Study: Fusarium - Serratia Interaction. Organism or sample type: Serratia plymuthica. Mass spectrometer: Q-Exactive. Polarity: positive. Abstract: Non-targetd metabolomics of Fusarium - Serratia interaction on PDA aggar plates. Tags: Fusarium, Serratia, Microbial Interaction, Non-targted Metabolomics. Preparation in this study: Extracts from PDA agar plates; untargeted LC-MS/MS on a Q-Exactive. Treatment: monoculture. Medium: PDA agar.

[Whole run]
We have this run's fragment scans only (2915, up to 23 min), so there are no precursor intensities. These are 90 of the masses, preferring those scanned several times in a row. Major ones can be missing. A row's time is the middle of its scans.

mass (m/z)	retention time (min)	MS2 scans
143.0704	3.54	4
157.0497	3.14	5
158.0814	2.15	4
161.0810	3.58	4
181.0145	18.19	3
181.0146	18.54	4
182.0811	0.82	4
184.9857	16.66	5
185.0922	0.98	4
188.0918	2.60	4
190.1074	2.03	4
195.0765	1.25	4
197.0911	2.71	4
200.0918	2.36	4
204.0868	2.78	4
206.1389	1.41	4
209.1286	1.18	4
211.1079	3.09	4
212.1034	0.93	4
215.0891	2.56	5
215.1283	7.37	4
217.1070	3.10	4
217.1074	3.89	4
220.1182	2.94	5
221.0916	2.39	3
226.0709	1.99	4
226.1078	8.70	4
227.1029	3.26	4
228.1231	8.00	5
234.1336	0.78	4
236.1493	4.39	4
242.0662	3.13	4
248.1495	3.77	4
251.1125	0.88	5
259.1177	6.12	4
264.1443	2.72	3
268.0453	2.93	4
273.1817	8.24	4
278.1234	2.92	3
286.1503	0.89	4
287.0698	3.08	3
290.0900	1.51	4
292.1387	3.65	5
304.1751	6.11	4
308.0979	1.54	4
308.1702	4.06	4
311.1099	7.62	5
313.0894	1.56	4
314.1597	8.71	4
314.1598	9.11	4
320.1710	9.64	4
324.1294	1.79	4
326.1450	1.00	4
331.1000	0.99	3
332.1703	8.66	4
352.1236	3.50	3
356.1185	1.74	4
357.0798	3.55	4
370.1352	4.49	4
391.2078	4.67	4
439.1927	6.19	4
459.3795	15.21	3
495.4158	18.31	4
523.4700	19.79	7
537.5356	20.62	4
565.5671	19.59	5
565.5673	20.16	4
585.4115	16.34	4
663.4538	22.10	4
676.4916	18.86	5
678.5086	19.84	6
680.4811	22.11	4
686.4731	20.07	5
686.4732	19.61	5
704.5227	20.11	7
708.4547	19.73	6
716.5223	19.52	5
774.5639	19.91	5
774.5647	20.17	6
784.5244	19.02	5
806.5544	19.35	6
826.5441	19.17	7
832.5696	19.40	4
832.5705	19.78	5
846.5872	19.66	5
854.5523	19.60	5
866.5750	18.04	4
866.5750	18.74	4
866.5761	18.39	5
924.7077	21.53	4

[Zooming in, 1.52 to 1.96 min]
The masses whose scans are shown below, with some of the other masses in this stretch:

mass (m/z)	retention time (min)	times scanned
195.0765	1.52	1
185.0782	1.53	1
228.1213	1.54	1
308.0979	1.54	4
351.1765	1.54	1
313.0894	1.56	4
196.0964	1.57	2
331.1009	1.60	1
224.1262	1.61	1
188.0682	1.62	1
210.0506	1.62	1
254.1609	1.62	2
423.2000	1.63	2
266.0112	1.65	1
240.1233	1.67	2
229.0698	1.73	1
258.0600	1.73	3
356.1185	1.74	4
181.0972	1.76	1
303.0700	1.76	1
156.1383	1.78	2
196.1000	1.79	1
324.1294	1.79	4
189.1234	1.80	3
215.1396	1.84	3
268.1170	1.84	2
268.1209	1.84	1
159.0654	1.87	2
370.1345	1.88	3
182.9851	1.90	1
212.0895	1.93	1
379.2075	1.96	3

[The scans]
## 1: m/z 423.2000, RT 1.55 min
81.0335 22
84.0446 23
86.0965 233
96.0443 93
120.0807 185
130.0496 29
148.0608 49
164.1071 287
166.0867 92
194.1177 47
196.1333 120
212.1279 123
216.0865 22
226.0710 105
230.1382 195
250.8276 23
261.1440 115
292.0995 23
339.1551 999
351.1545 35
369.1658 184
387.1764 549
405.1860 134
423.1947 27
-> Likely formula C17H30N2O10 ([M+H]+, ion C17H31N2O10+). Estimated probability 0.93.
Structure candidates for C17H30N2O10 [M+H]+, most likely first:
0.14 N-Fructosyl isoleucylglutamate, CCC(C)C(NCC1(O)OCC(O)C(O)C1O)C(=O)NC(CCC(=O)O)C(=O)O
0.10 CC(C)CC(NCC(=O)C(O)C(O)C(O)CO)C(=O)NC(CCC(=O)O)C(=O)O (in silico)
0.76 something else
Annotated peaks:
423.1947 = C17H31N2O10+ (precursor)
405.1860 = C17H29N2O9+ (H2O lost)
387.1764 = C17H27N2O8+ (2 H2O lost)
369.1658 = C17H25N2O7+ (3 H2O lost)
339.1551 = C16H23N2O6+
261.1440 = C11H21N2O5+
230.1382 = C11H20NO4+
226.0710 = C10H12NO5+
212.1279 = C11H18NO3+
196.1333 = C11H18NO2+
194.1177 = C11H16NO2+
166.0867 = C9H12NO2+
164.1071 = C10H14NO+
148.0608 = C5H10NO4+
120.0807 = C8H10N+
96.0443 = C5H6NO+
86.0965 = C5H12N+

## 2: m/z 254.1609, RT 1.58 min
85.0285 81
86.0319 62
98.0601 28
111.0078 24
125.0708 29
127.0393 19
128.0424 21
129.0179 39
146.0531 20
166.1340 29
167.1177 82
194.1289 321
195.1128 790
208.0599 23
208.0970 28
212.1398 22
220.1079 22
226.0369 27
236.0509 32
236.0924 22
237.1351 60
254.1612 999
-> [M+H]+ of C11H19N5O2; a weak lead is Verpacamide A, NC(N)=NCCCC1NC(=O)C2CCCN2C1=O or something close to it. Estimated probability 0.58.
Annotated peaks:
254.1612 = C11H20N5O2+ (precursor)
237.1351 = C11H17N4O2+ (NH3 lost)
195.1128 = C10H15N2O2+ (CH5N3 lost)
194.1289 = C10H16N3O+ (CH4N2O lost)
167.1177 = C9H15N2O+ (C2H5N3O lost)
85.0285 = C4H5O2+

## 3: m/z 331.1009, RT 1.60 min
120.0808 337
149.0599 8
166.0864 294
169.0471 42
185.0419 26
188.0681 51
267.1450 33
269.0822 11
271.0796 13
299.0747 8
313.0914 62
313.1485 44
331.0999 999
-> Losses from the precursor: H2O to 313.0914, C6H10O5 to 169.0471. Fragments with one fitting formula: 120.0808 C8H10N+.

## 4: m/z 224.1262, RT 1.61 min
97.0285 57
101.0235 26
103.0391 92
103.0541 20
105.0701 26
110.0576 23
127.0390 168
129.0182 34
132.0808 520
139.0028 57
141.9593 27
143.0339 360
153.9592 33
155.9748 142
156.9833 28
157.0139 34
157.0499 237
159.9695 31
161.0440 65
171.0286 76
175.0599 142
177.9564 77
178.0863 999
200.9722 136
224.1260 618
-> Best ion formula, uncertain: C10H19NNaO3+.

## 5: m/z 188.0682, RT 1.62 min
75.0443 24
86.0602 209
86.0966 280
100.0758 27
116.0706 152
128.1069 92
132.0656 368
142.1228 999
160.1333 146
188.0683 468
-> Fragments with one fitting formula: 132.0656 C5H10NO3+, 116.0706 C5H10NO2+, 86.0602 C4H8NO+.

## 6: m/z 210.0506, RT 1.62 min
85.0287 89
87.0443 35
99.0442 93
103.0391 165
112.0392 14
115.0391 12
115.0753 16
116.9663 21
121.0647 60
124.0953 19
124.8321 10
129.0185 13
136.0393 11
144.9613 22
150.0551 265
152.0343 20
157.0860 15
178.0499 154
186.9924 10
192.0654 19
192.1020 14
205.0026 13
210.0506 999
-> Fragments with one fitting formula: 112.0392 C5H6NO2+, 103.0391 C4H7O3+, 99.0442 C5H7O2+, 87.0443 C4H7O2+, 85.0287 C4H5O2+.

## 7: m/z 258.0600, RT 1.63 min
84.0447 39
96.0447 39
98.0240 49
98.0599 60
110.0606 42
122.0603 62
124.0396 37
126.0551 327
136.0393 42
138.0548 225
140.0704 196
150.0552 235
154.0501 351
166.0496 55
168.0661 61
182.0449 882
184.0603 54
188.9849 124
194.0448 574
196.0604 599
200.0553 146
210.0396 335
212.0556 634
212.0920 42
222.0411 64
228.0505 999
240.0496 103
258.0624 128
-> Best ion formula, uncertain: C10H12NO7+. Estimated probability 0.77.
Annotated peaks:
258.0624 = C10H12NO7+ (precursor)
240.0496 = C10H10NO6+ (H2O lost)
228.0505 = C9H10NO6+ (CH2O lost)
212.0556 = C9H10NO5+ (CH2O2 lost)
210.0396 = C9H8NO5+ (CH4O2 lost)
200.0553 = C8H10NO5+ (C2H2O2 lost)
196.0604 = C9H10NO4+ (CH2O3 lost)
194.0448 = C9H8NO4+ (CH2O2 + H2O lost)
184.0603 = C8H10NO4+ (C2H2O3 lost)
182.0449 = C8H8NO4+ (C2H4O3 lost)
168.0661 = C8H10NO3+ (C2H2O4 lost)
166.0496 = C8H8NO3+ (C2H4O4 lost)
154.0501 = C7H8NO3+
150.0552 = C8H8NO2+
140.0704 = C7H10NO2+
138.0548 = C7H8NO2+
136.0393 = C7H6NO2+
126.0551 = C6H8NO2+
122.0603 = C7H8NO+
110.0606 = C6H8NO+
98.0599 = C5H8NO+
98.0240 = C4H4NO2+

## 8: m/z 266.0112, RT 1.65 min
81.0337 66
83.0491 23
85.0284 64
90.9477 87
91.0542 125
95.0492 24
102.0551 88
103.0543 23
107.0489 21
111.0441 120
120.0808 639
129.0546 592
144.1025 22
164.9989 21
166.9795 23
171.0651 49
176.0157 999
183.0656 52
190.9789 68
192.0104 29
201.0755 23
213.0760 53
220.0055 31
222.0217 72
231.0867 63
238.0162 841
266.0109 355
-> Likely iron adduct ion: FeC10H12NO4+. Estimated probability 0.74.

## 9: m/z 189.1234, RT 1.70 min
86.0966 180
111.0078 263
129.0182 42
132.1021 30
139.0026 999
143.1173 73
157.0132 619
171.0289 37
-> Likely formula C8H16N2O3 ([M+H]+, ion C8H17N2O3+). Some main peaks are unassigned, so the spectrum may be mixed.

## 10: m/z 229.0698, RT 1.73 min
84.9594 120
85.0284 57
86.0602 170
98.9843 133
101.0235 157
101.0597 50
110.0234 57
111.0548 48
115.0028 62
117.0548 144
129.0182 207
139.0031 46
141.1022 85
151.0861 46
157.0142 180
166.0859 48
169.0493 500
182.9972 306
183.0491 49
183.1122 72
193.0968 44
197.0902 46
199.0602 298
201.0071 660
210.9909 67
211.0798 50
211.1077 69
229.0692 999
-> Losses from the precursor: CH2O to 199.0602, C2H4O2 to 169.0493. Fragments with one fitting formula: 117.0548 C5H9O3+, 115.0028 C4H3O4+, 111.0548 C5H7N2O+, 110.0234 C5H4NO2+, 101.0235 C4H5O3+, 86.0602 C4H8NO+, 85.0284 C4H5O2+.

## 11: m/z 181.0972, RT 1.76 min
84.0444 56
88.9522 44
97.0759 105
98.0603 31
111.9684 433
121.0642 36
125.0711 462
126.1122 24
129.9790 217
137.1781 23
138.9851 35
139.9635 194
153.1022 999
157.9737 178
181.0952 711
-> Losses from the precursor: CO to 153.1022. Fragments with one fitting formula: 125.0711 C6H9N2O+, 97.0759 C5H9N2+, 84.0444 C4H6NO+.

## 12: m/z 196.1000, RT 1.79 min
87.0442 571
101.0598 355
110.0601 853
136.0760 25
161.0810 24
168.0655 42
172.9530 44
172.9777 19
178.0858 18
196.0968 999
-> Tentative formulas, best first: C7H18NO3S+, score 0.87. The first would be C7H17NO3S as [M+H]+. If C7H18NO3S+: assigned product ions: 110.0601 C6H8NO+, 101.0598 C5H9O2+, 87.0442 C4H7O2+.

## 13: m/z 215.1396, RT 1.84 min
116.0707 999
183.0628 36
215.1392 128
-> Likely formula C10H18N2O3 ([M+H]+, ion C10H19N2O3+). Estimated probability 0.81.
Annotated peaks:
215.1392 = C10H19N2O3+ (precursor)
116.0707 = C5H10NO2+ (C5H9NO lost)

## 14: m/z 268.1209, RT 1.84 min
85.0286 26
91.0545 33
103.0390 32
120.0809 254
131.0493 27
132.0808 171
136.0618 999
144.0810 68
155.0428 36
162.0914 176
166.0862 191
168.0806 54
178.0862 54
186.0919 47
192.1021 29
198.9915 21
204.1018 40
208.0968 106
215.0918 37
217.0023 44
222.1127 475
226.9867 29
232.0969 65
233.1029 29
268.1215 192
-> Likely formula C13H17NO5 ([M+H]+, ion C13H18NO5+). Estimated probability 0.72.
Annotated peaks:
232.0969 = C13H14NO3+ (2 H2O lost)
222.1127 = C12H16NO3+ (CH2O2 lost)
208.0968 = C11H14NO3+ (C2H4O2 lost)
186.0919 = C12H12NO+
178.0862 = C10H12NO2+ (C3H6O3 lost)
168.0806 = C12H10N+
166.0862 = C9H12NO2+
162.0914 = C10H12NO+
144.0810 = C10H10N+
132.0808 = C9H10N+
120.0809 = C8H10N+

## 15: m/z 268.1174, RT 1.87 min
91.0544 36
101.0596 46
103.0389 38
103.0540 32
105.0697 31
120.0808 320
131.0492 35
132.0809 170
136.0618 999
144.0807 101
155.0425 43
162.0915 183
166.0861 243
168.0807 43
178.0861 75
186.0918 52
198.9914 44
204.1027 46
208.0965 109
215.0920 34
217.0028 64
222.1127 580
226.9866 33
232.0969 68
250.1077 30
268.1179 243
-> Likely formula C13H17NO5 ([M+H]+, ion C13H18NO5+). Estimated probability 0.93. Likely class: Carboxylic acids and derivatives.
Annotated peaks:
268.1179 = C13H18NO5+ (precursor)
232.0969 = C13H14NO3+ (2 H2O lost)
222.1127 = C12H16NO3+ (CH2O2 lost)
208.0965 = C11H14NO3+ (C2H4O2 lost)
204.1027 = C12H14NO2+ (CH2O2 + H2O lost)
186.0918 = C12H12NO+
178.0861 = C10H12NO2+ (C3H6O3 lost)
168.0807 = C12H10N+
166.0861 = C9H12NO2+
162.0915 = C10H12NO+
144.0807 = C10H10N+
132.0809 = C9H10N+
120.0808 = C8H10N+
101.0596 = C5H9O2+

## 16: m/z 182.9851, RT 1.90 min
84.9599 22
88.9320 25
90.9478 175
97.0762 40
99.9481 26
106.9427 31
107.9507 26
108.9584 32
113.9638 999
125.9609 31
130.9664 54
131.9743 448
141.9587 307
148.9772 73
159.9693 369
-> Likely inorganic or metal-containing ion. Estimated probability 0.80.

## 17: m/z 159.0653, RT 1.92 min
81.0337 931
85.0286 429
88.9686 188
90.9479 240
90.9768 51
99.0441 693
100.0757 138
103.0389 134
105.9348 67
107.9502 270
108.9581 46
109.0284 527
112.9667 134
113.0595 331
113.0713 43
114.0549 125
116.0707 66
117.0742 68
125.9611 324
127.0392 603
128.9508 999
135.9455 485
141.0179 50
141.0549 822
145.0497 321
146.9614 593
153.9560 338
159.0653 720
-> Losses from the precursor: H2O to 141.0549, CH4O to 127.0392, CH2O2 to 113.0595, C2H4O2 to 99.0441. Fragments with one fitting formula: 141.0549 C7H9O3+, 127.0392 C6H7O3+, 114.0549 C5H8NO2+, 103.0389 C4H7O3+, 99.0441 C5H7O2+, 85.0286 C4H5O2+, 81.0337 C5H5O+.

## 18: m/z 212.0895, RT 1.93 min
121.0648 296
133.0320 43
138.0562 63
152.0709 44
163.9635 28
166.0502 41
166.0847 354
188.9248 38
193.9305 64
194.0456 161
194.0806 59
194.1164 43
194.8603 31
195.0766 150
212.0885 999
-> Likely formula C8H15NO4 ([M+Na]+, ion C8H15NNaO4+). Estimated probability 0.71.
Annotated peaks:
212.0885 = C8H15NNaO4+ (precursor)
166.0847 = C7H13NNaO2+ (CH2O2 lost)
152.0709 = C8H10NO2+
121.0648 = C8H9O+

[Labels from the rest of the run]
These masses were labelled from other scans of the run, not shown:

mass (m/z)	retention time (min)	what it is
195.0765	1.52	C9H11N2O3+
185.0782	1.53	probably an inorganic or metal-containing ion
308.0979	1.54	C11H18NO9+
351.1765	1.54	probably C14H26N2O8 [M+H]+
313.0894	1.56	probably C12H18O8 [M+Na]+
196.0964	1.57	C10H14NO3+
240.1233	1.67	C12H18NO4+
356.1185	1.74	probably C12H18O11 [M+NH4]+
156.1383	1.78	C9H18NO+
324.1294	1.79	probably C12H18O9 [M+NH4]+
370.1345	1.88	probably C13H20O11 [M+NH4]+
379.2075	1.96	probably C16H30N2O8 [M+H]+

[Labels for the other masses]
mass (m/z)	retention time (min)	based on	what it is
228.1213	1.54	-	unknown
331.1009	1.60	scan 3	unknown
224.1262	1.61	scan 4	tentatively C10H19NNaO3+
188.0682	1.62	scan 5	unknown
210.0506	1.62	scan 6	unknown
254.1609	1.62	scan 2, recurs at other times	tentatively Verpacamide A or an isomer, C11H19N5O2 [M+H]+ (perhaps background, or a peak's tail)
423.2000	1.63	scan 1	probably C17H30N2O10 [M+H]+
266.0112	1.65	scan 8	probably an iron adduct ion
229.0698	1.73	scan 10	unknown
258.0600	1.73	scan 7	tentatively C10H12NO7+
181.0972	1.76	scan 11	unknown
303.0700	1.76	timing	probably [M+H-2H2O]+ of the molecule that gives 356.1185 (C12H18O11)
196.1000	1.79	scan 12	unknown
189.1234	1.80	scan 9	probably C8H16N2O3 [M+H]+ (the spectrum may be mixed)
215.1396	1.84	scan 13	probably C10H18N2O3 [M+H]+
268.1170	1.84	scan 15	probably C13H17NO5 [M+H]+
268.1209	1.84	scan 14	probably C13H17NO5 [M+H]+
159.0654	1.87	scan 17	unknown
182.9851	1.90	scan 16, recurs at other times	probably an inorganic or metal-containing ion (perhaps background, or a peak's tail)
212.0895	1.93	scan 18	probably C8H15NO4 [M+Na]+

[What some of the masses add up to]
- At 1.74 min, 2 masses probably come from one molecule, C12H18O11: 356.1185 [M+NH4]+ and 303.0700 [M+H-2H2O]+.